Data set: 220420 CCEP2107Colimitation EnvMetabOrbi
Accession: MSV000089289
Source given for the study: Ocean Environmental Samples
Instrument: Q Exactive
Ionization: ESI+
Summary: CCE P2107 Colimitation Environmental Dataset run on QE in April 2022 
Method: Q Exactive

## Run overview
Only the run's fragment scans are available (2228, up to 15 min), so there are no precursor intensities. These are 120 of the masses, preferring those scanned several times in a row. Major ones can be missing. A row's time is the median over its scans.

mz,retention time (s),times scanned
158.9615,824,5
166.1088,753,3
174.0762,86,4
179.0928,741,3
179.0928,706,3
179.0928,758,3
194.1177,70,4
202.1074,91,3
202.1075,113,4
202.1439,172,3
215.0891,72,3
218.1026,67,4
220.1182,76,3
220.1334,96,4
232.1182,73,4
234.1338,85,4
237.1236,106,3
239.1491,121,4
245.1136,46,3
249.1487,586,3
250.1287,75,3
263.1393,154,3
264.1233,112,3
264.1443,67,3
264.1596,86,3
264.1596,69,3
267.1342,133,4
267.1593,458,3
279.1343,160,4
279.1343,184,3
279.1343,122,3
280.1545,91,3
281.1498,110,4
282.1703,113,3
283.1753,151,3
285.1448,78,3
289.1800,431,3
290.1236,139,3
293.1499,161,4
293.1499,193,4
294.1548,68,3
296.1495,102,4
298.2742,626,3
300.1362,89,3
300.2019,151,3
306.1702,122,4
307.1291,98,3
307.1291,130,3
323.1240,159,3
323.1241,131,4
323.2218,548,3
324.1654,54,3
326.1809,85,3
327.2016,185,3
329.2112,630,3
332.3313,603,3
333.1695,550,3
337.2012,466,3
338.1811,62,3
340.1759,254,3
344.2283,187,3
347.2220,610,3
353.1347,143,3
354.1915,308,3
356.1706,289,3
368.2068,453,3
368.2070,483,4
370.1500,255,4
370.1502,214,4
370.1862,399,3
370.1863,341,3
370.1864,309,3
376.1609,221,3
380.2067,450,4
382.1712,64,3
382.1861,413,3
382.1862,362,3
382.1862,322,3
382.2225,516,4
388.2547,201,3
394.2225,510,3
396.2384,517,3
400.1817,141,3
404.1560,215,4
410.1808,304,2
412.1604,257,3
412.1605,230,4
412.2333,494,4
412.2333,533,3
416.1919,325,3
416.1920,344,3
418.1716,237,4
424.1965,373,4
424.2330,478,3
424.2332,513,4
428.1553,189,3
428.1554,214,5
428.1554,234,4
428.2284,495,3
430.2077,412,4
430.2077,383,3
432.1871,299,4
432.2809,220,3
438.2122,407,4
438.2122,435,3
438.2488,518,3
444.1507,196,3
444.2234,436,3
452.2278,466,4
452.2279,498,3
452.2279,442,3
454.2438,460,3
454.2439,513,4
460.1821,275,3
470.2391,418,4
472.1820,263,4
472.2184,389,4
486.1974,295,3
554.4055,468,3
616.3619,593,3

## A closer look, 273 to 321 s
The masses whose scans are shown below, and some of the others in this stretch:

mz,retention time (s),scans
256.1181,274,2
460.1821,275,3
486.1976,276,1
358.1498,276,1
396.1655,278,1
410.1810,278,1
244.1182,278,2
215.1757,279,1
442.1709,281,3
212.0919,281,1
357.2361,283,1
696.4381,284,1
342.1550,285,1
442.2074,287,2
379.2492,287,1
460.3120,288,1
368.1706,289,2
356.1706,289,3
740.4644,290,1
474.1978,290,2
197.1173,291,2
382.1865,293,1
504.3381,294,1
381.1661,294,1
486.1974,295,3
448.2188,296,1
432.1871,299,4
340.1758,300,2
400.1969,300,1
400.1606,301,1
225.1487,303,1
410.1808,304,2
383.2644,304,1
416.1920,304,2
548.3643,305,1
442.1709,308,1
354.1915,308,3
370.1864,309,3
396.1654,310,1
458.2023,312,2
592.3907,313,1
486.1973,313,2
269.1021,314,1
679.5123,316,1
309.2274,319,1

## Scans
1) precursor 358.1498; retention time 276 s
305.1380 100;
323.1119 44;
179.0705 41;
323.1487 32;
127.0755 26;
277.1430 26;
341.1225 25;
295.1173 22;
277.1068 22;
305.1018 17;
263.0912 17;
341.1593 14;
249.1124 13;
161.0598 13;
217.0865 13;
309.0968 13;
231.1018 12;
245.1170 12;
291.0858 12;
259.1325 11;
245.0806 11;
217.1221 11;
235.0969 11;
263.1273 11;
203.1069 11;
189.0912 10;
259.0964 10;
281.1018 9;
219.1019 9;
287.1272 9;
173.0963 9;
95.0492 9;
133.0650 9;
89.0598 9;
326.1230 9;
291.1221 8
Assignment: C16H24NO8+; most likely C16H20O8 as [M+NH4]+. No structure assigned.
Peaks: 341.1225 C16H21O8+ loss of NH3 | 326.1230 C15H20NO7+ loss of CH4O | 323.1119 C16H19O7+ loss of H2O + NH3 | 309.0968 C15H17O7+ | 305.1018 C16H17O6+ loss of 2 H2O + NH3 | 295.1173 C15H19O6+ loss of CH5NO2 | 291.0858 C15H15O6+ | 281.1018 C14H17O6+ loss of C2H7NO2 | 277.1068 C15H17O5+ | 263.1273 C15H19O4+ loss of CH5NO4 | 263.0912 C14H15O5+ | 259.0964 C15H15O4+ | 249.1124 C14H17O4+ | 245.1170 C15H17O3+ | 245.0806 C14H13O4+ | 235.0969 C13H15O4+ | 231.1018 C14H15O3+ | 219.1019 C13H15O3+ | 217.1221 C14H17O2+ | 217.0865 C13H13O3+ | 203.1069 C13H15O2+ | 189.0912 C12H13O2+ | 179.0705 C10H11O3+ | 173.0963 C12H13O+ | 161.0598 C10H9O2+ | 133.0650 C9H9O+ | 127.0755 C7H11O2+ | 95.0492 C6H7O+ | 89.0598 C4H9O2+

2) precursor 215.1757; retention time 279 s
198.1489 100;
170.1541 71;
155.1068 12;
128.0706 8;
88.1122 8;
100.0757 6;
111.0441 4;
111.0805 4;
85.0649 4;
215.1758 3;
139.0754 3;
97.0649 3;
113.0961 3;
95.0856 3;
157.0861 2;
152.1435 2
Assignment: Tentatively N'-pentylhexanediamide, CCCCCNC(=O)CCCCC(N)=O (C11H22N2O2, [M+H]+).
Peaks: 215.1758 C11H23N2O2+ (precursor) | 198.1489 C11H20NO2+ loss of NH3 | 170.1541 C10H20NO+ loss of CH3NO | 155.1068 C9H15O2+ loss of C2H8N2 | 128.0706 C6H10NO2+ loss of C5H13N | 111.0805 C7H11O+ | 111.0441 C6H7O2+ | 100.0757 C5H10NO+ | 88.1122 C5H14N+
Possible structures for C11H22N2O2 [M+H]+ (probability): N'-pentylhexanediamide, CCCCCNC(=O)CCCCC(N)=O, p=0.53 | N'-(3-methylbutyl)hexanediamide, CC(C)CCNC(=O)CCCCC(N)=O, p=0.09 | something else, p=0.38

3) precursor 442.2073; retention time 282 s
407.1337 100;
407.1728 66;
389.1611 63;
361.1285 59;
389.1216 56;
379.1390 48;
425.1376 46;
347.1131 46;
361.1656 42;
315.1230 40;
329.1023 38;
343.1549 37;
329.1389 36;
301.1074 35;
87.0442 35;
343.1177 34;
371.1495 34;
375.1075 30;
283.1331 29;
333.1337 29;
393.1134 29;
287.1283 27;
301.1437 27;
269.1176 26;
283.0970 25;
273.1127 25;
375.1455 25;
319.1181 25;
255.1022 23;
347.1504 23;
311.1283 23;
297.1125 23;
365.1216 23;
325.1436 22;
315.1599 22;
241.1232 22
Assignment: C21H32NO9+; most likely C21H28O9 as [M+NH4]+. No structure assigned.
Peaks: 379.1390 C19H23O8+ | 371.1495 C21H23O6+ | 361.1656 C20H25O6+ | 361.1285 C19H21O7+ | 347.1131 C18H19O7+ | 343.1549 C20H23O5+ | 343.1177 C19H19O6+ | 333.1337 C18H21O6+ | 329.1389 C19H21O5+ | 329.1023 C18H17O6+ | 325.1436 C20H21O4+ | 315.1599 C19H23O4+ | 315.1230 C18H19O5+ | 311.1283 C19H19O4+ | 301.1437 C18H21O4+ | 297.1125 C18H17O4+ | 283.1331 C18H19O3+ | 241.1232 C16H17O2+ | 87.0442 C4H7O2+

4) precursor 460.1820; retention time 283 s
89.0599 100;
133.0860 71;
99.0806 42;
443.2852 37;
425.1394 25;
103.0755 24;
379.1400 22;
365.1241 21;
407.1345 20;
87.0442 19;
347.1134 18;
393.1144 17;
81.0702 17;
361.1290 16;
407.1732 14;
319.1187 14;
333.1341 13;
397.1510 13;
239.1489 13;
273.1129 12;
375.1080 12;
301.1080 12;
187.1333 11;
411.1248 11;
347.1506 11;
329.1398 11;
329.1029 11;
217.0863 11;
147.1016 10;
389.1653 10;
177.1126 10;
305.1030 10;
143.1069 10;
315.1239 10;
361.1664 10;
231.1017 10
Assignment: C20H30NO11+; most likely C20H26O11 as [M+NH4]+. No structure assigned.
Peaks: 407.1345 C20H23O9+ loss of 2 H2O + NH3 | 379.1400 C19H23O8+ | 375.1080 C19H19O8+ | 365.1241 C18H21O8+ | 361.1290 C19H21O7+ | 347.1134 C18H19O7+ | 333.1341 C18H21O6+ | 329.1029 C18H17O6+ | 319.1187 C17H19O6+ | 315.1239 C18H19O5+ | 301.1080 C17H17O5+ | 239.1489 C10H23O6+ | 231.1017 C14H15O3+ | 217.0863 C13H13O3+ | 187.1333 C10H19O3+ | 177.1126 C8H17O4+ | 147.1016 C7H15O3+ | 143.1069 C8H15O2+ | 133.0860 C6H13O3+ | 103.0755 C5H11O2+ | 99.0806 C6H11O+ | 89.0599 C4H9O2+ | 87.0442 C4H7O2+ | 81.0702 C6H9+

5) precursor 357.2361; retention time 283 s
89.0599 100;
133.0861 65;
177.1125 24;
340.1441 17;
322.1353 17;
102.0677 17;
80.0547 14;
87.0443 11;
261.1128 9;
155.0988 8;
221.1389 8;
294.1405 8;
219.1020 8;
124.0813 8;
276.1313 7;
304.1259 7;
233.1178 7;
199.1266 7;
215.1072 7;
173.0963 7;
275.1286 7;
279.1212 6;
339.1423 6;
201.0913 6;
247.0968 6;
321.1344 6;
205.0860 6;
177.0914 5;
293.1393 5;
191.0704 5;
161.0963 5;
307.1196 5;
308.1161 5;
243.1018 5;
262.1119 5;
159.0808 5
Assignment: Small ions: 133.0861 C6H13O3+, 89.0599 C4H9O2+, 87.0443 C4H7O2+. Often a marker: 133.0861 (polyethylene glycol unit), 89.0599 (polyethylene glycol unit); isomers are possible. No formula scored well. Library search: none.

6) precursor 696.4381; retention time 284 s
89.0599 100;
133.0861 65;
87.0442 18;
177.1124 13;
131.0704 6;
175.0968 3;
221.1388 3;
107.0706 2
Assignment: Likely HO-PEG15-OH, OCCOCCOCCOCCOCCOCCOCCOCCOCCOCCOCCOCCOCCOCCOCCO (C30H62O16, [M+NH4]+).
Peaks: 177.1124 C8H17O4+ from *CCOCCOCCOCCO | 133.0861 C6H13O3+ from *CCOCCOCCO | 131.0704 C6H11O3+ | 89.0599 C4H9O2+ from *CCOCCO | 87.0442 C4H7O2+
Possible structures for C30H62O16 [M+NH4]+ (probability): HO-PEG15-OH, OCCOCCOCCOCCOCCOCCOCCOCCOCCOCCOCCOCCOCCOCCOCCO, p=0.89 | something else, p=0.11

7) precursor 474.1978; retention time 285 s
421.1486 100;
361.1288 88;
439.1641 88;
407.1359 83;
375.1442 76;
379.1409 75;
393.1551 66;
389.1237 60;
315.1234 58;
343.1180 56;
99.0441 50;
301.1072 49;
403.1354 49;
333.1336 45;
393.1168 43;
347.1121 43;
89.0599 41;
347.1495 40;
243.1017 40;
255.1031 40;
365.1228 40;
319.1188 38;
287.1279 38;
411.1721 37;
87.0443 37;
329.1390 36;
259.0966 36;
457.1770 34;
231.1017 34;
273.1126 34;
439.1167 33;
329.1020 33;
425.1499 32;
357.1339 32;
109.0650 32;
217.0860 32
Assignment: C21H32NO11+; most likely C21H28O11 as [M+NH4]+. No structure assigned.
Peaks: 421.1486 C21H25O9+ loss of 2 H2O + NH3 | 393.1551 C20H25O8+ | 389.1237 C20H21O8+ | 375.1442 C20H23O7+ | 365.1228 C18H21O8+ | 361.1288 C19H21O7+ | 357.1339 C20H21O6+ | 347.1495 C19H23O6+ | 347.1121 C18H19O7+ | 343.1180 C19H19O6+ | 333.1336 C18H21O6+ | 329.1390 C19H21O5+ | 329.1020 C18H17O6+ | 315.1234 C18H19O5+ | 259.0966 C15H15O4+ | 243.1017 C15H15O3+ | 231.1017 C14H15O3+ | 217.0860 C13H13O3+ | 109.0650 C7H9O+ | 99.0441 C5H7O2+ | 89.0599 C4H9O2+ | 87.0443 C4H7O2+

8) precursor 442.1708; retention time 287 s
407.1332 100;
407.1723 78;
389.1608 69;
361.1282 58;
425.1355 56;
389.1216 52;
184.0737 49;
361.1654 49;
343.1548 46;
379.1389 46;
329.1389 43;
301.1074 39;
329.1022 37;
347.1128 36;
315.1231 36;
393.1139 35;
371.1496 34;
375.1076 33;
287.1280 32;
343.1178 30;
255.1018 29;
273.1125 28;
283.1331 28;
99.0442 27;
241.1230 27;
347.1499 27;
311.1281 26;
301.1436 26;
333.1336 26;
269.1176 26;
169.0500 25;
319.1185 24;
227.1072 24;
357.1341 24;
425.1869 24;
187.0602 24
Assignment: Mass differences fit H2O + NH3 to 407.1332. Small ions: 169.0500 C8H9O4+, 99.0442 C5H7O2+. No formula scored well. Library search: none.

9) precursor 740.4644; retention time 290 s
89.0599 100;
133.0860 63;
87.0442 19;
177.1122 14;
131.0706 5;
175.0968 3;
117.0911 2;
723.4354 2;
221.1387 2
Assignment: Likely HO-PEG16-OH, OCCOCCOCCOCCOCCOCCOCCOCCOCCOCCOCCOCCOCCOCCOCCOCCO (C32H66O17, [M+NH4]+).
Peaks: 177.1122 C8H17O4+ from *CCOCCOCCOCCO | 133.0860 C6H13O3+ from *CCOCCOCCO | 131.0706 C6H11O3+ | 89.0599 C4H9O2+ from *CCOCCO | 87.0442 C4H7O2+
Possible structures for C32H66O17 [M+NH4]+ (probability): HO-PEG16-OH, OCCOCCOCCOCCOCCOCCOCCOCCOCCOCCOCCOCCOCCOCCOCCOCCO, p=0.84 | something else, p=0.16

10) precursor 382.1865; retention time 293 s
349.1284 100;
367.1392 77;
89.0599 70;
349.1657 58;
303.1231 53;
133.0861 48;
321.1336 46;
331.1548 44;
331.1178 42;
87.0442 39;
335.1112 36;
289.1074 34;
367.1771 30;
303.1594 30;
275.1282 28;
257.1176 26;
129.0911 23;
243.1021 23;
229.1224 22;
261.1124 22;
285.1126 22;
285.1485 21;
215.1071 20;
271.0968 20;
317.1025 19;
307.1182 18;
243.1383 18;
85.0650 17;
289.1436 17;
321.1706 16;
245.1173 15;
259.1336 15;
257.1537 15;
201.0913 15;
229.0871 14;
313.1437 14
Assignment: Tentative composition C19H28NO7+.
Peaks: 321.1706 C18H25O5+ loss of CH3NO2 | 321.1336 C17H21O6+ loss of C2H7NO | 307.1182 C16H19O6+ loss of C3H9NO | 303.1594 C18H23O4+ loss of CH5NO3 | 303.1231 C17H19O5+ | 289.1436 C17H21O4+ loss of C2H7NO3 | 289.1074 C16H17O5+ | 285.1485 C18H21O3+ | 285.1126 C17H17O4+ | 275.1282 C16H19O4+ | 271.0968 C16H15O4+ | 261.1124 C15H17O4+ | 259.1336 C16H19O3+ | 257.1537 C17H21O2+ | 257.1176 C16H17O3+ | 245.1173 C15H17O3+ | 243.1383 C16H19O2+ | 229.1224 C15H17O2+ | 215.1071 C14H15O2+ | 201.0913 C13H13O2+ | 133.0861 C6H13O3+ | 129.0911 C7H13O2+ | 89.0599 C4H9O2+ | 87.0442 C4H7O2+ | 85.0650 C5H9O+

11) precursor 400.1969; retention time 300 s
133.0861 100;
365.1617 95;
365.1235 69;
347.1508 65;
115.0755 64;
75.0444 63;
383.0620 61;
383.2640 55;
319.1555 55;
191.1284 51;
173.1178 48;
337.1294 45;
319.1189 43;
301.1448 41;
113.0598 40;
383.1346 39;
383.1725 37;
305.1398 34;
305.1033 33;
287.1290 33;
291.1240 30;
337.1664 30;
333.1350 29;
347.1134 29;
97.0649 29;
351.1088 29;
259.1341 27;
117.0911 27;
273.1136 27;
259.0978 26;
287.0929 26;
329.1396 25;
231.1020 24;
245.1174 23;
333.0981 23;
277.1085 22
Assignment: C19H30NO8+; most likely C19H26O8 as [M+NH4]+. No structure assigned.

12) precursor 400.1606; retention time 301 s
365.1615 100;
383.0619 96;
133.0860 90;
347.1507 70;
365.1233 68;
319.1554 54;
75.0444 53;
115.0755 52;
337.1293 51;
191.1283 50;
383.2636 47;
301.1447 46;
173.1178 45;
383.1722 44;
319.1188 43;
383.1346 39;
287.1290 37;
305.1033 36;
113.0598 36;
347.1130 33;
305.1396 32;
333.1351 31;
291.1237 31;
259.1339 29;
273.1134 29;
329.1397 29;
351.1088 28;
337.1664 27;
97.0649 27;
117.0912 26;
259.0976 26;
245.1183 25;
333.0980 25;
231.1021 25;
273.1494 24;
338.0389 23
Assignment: C18H26NO9+; most likely C18H22O9 as [M+NH4]+. No structure assigned.
Peaks: 383.1346 C18H23O9+ loss of NH3 | 365.1233 C18H21O8+ loss of H2O + NH3 | 351.1088 C17H19O8+ | 347.1130 C18H19O7+ loss of 2 H2O + NH3 | 337.1293 C17H21O7+ loss of CH5NO2 | 333.0980 C17H17O7+ | 319.1188 C17H19O6+ | 305.1396 C17H21O5+ loss of CH5NO4 | 291.1237 C16H19O5+ | 287.1290 C17H19O4+ | 273.1494 C17H21O3+ | 273.1134 C16H17O4+ | 259.1339 C16H19O3+ | 259.0976 C15H15O4+ | 245.1183 C15H17O3+ | 231.1021 C14H15O3+ | 191.1283 C9H19O4+ | 173.1178 C9H17O3+ | 133.0860 C6H13O3+ | 117.0912 C6H13O2+ | 115.0755 C6H11O2+ | 113.0598 C6H9O2+ | 97.0649 C6H9O+ | 75.0444 C3H7O2+

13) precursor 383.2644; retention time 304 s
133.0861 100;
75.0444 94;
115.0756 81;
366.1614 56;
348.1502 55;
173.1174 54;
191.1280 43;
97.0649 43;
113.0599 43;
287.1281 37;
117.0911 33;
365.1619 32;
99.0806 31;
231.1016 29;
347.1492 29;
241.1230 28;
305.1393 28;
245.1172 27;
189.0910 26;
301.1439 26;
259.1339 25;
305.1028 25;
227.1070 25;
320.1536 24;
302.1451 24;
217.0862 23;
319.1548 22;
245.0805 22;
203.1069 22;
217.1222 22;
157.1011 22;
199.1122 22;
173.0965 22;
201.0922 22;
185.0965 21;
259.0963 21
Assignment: C18H39O8+; most likely C18H38O8 as [M+H]+. No structure assigned.
Peaks: 203.1069 C13H15O2+ | 199.1122 C14H15O+ | 191.1280 C9H19O4+ | 189.0910 C12H13O2+ | 185.0965 C13H13O+ | 173.1174 C9H17O3+ | 173.0965 C12H13O+ | 157.1011 C12H13+ | 133.0861 C6H13O3+ | 117.0911 C6H13O2+ | 115.0756 C6H11O2+ | 113.0599 C6H9O2+ | 99.0806 C6H11O+ | 97.0649 C6H9O+ | 75.0444 C3H7O2+

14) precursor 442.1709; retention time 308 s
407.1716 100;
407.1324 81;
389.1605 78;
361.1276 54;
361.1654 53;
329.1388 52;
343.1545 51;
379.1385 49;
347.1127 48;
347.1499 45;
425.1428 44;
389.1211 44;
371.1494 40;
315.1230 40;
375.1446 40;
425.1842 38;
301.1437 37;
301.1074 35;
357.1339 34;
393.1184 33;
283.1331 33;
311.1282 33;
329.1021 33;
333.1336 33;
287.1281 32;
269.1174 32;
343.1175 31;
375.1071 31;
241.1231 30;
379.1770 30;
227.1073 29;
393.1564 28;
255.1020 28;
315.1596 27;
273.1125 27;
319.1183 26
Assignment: C20H28NO10+; most likely C20H24O10 as [M+NH4]+. No structure assigned.
Peaks: 393.1184 C19H21O9+ | 379.1385 C19H23O8+ loss of CH5NO2 | 375.1071 C19H19O8+ | 361.1276 C19H21O7+ | 347.1499 C19H23O6+ loss of CH5NO4 | 347.1127 C18H19O7+ | 343.1175 C19H19O6+ | 333.1336 C18H21O6+ | 329.1388 C19H21O5+ | 329.1021 C18H17O6+ | 319.1183 C17H19O6+ | 315.1596 C19H23O4+ | 315.1230 C18H19O5+ | 311.1282 C19H19O4+ | 301.1437 C18H21O4+ | 301.1074 C17H17O5+ | 287.1281 C17H19O4+ | 283.1331 C18H19O3+ | 273.1125 C16H17O4+ | 269.1174 C17H17O3+ | 241.1231 C16H17O2+ | 227.1073 C15H15O2+

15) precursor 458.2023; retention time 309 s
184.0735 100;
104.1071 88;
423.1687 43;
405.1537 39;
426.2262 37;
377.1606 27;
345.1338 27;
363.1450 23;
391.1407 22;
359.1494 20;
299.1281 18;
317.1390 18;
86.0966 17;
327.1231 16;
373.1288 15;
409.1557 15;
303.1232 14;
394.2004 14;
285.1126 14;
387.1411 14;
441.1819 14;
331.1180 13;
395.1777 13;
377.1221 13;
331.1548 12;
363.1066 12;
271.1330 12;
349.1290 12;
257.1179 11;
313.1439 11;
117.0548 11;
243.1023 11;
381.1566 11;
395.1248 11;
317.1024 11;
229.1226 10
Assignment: Small ions: 117.0548 C5H9O3+, 104.1071 C5H14NO+, 86.0966 C5H12N+. Often a marker: 104.1071 (choline); isomers are possible. No formula scored well. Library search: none.

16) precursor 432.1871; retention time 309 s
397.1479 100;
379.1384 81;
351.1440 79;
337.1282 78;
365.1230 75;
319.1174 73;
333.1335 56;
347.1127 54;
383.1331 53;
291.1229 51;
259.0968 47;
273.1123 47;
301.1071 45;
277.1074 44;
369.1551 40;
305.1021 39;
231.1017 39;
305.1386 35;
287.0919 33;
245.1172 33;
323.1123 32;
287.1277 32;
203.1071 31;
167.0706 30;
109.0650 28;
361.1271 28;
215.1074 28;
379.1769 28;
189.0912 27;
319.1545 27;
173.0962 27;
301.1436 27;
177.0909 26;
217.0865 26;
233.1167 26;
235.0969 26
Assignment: C19H30NO10+; most likely C19H26O10 as [M+NH4]+. No structure assigned.
Peaks: 383.1331 C18H23O9+ | 379.1384 C19H23O8+ loss of 2 H2O + NH3 | 369.1551 C18H25O8+ loss of CH5NO2 | 365.1230 C18H21O8+ | 351.1440 C18H23O7+ | 347.1127 C18H19O7+ | 337.1282 C17H21O7+ | 333.1335 C18H21O6+ | 323.1123 C16H19O7+ | 319.1545 C18H23O5+ | 319.1174 C17H19O6+ | 305.1386 C17H21O5+ | 305.1021 C16H17O6+ | 301.1436 C18H21O4+ | 301.1071 C17H17O5+ | 291.1229 C16H19O5+ | 287.1277 C17H19O4+ | 287.0919 C16H15O5+ | 273.1123 C16H17O4+ | 235.0969 C13H15O4+ | 233.1167 C14H17O3+ | 231.1017 C14H15O3+ | 217.0865 C13H13O3+ | 215.1074 C14H15O2+ | 203.1071 C13H15O2+ | 189.0912 C12H13O2+ | 177.0909 C11H13O2+ | 173.0962 C12H13O+ | 167.0706 C9H11O3+ | 109.0650 C7H9O+

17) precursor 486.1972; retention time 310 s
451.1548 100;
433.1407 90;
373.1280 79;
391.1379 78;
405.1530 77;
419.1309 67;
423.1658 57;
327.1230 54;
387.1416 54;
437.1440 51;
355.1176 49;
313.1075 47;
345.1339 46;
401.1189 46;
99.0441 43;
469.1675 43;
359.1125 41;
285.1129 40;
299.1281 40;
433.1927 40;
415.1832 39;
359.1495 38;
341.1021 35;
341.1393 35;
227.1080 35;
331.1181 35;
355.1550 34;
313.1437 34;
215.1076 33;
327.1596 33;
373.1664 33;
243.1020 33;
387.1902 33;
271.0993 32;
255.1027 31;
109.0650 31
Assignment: The ion is C22H32NO11+.
Peaks: 437.1440 C21H25O10+ | 423.1658 C21H27O9+ loss of CH5NO2 | 415.1832 C19H29NO9+• | 387.1902 C18H29NO8+• | 373.1280 C20H21O7+ | 359.1495 C20H23O6+ | 359.1125 C19H19O7+ | 355.1550 C21H23O5+ | 355.1176 C20H19O6+ | 345.1339 C19H21O6+ | 341.1393 C20H21O5+ | 341.1021 C19H17O6+ | 327.1596 C20H23O4+ | 327.1230 C19H19O5+ | 313.1437 C19H21O4+ | 255.1027 C16H15O3+ | 243.1020 C15H15O3+ | 215.1076 C14H15O2+ | 109.0650 C7H9O+ | 99.0441 C5H7O2+

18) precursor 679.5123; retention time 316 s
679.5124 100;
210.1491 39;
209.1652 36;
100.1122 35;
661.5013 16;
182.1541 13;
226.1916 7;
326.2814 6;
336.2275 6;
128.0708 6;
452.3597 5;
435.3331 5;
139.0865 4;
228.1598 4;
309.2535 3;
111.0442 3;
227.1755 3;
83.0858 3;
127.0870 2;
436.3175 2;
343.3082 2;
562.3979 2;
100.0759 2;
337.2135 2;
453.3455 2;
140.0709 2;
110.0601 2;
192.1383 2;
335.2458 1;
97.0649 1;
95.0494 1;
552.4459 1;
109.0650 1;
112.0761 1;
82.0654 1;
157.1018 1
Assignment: Tentatively O=C1CCCCC(=O)NCCCCCCNC(=O)CCCCC(=O)NCCCCCCNC(=O)CCCCC(=O)NCCCCCCN1 or a related isomer (C36H66N6O6, [M+H]+).
Peaks: 679.5124 C36H67N6O6+ (precursor) | 661.5013 C36H65N6O5+ loss of H2O | 562.3979 C30H52N5O5+ | 452.3597 C24H46N5O3+ | 436.3175 C24H42N3O4+ | 435.3331 C24H43N4O3+ | 326.2814 C18H36N3O2+ | 309.2535 C18H33N2O2+ | 228.1598 C12H22NO3+ | 227.1755 C12H23N2O2+ | 226.1916 C12H24N3O+ | 210.1491 C12H20NO2+ | 209.1652 C12H21N2O+ | 192.1383 C12H18NO+ | 182.1541 C11H20NO+ | 140.0709 C7H10NO2+ | 139.0865 C7H11N2O+ | 128.0708 C6H10NO2+ | 127.0870 C6H11N2O+ | 111.0442 C6H7O2+ | 110.0601 C6H8NO+ | 100.1122 C6H14N+ | 100.0759 C5H10NO+ | 83.0858 C6H11+
Possible structures for C36H66N6O6 [M+H]+ (probability): O=C1CCCCC(=O)NCCCCCCNC(=O)CCCCC(=O)NCCCCCCNC(=O)CCCCC(=O)NCCCCCCN1, p=0.35 | something else, p=0.65

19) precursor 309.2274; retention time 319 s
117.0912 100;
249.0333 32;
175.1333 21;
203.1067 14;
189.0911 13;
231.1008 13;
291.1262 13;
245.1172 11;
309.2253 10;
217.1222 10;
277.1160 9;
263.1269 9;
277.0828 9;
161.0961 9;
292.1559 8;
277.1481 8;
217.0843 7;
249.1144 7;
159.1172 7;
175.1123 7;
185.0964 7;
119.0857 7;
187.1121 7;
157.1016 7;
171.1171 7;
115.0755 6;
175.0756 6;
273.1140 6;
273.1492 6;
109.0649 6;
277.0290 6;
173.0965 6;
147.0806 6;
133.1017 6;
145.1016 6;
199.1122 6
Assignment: Tentatively PPG (5), CC(O)COC(C)COC(C)COC(C)COC(C)CO or a related isomer (C15H32O6, [M+H]+).
Peaks: 309.2253 C15H33O6+ (precursor) | 175.1333 C9H19O3+ | 161.0961 C11H13O+ | 159.1172 C12H15+ | 157.1016 C12H13+ | 147.0806 C10H11O+ | 145.1016 C11H13+ | 133.1017 C10H13+ | 119.0857 C9H11+ | 117.0912 C6H13O2+ | 115.0755 C6H11O2+ | 109.0649 C7H9O+

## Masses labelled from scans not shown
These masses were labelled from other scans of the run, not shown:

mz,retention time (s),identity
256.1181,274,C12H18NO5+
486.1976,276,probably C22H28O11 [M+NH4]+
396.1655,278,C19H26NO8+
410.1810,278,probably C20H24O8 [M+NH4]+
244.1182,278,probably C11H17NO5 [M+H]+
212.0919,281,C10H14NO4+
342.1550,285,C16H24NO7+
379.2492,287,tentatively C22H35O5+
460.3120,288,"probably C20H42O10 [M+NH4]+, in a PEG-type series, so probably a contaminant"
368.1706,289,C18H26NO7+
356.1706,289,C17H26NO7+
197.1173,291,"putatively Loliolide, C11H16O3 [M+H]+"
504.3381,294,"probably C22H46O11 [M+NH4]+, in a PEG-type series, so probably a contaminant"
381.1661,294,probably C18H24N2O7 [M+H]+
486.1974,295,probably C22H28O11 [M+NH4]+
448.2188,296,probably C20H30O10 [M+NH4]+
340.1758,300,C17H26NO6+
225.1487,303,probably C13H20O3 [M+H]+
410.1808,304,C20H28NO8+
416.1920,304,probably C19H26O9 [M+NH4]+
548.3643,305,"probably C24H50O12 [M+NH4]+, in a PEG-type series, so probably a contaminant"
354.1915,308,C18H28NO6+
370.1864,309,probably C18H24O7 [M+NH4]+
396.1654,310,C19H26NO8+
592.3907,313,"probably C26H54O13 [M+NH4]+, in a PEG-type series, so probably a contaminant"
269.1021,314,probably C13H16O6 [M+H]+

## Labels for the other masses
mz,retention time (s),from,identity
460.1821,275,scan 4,probably C20H26O11 [M+NH4]+
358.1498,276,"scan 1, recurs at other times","probably C16H20O8 [M+NH4]+ (perhaps background, or a peak's tail)"
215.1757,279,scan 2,"tentatively N'-pentylhexanediamide, C11H22N2O2 [M+H]+"
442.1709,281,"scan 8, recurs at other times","unassigned (perhaps background, or a peak's tail)"
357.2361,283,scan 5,unassigned
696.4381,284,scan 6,"likely HO-PEG15-OH, C30H62O16 [M+NH4]+, usually a lab contaminant"
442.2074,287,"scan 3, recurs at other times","probably C21H28O9 [M+NH4]+ (perhaps background, or a peak's tail)"
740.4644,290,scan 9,"likely HO-PEG16-OH, C32H66O17 [M+NH4]+, usually a lab contaminant"
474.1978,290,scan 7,probably C21H28O11 [M+NH4]+
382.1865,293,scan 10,tentatively C19H28NO7+
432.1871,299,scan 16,probably C19H26O10 [M+NH4]+
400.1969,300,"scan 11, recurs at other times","probably C19H26O8 [M+NH4]+ (perhaps background, or a peak's tail)"
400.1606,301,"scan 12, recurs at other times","probably C18H22O9 [M+NH4]+ (perhaps background, or a peak's tail)"
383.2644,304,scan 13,probably C18H38O8 [M+H]+
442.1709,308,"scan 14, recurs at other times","probably C20H24O10 [M+NH4]+ (perhaps background, or a peak's tail)"
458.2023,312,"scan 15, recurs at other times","unassigned (perhaps background, or a peak's tail)"
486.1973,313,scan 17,C22H32NO11+
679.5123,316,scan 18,"tentatively O=C1CCCCC(=O)NCCCCCCNC(=O)CCCCC(=O)NCCCCCCNC(=O)CCCCC(=O)NCCCCCCN1 or an isomer, C36H66N6O6 [M+H]+, usually a lab contaminant"
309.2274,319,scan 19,"tentatively PPG (5) or an isomer, C15H32O6 [M+H]+, usually a lab contaminant"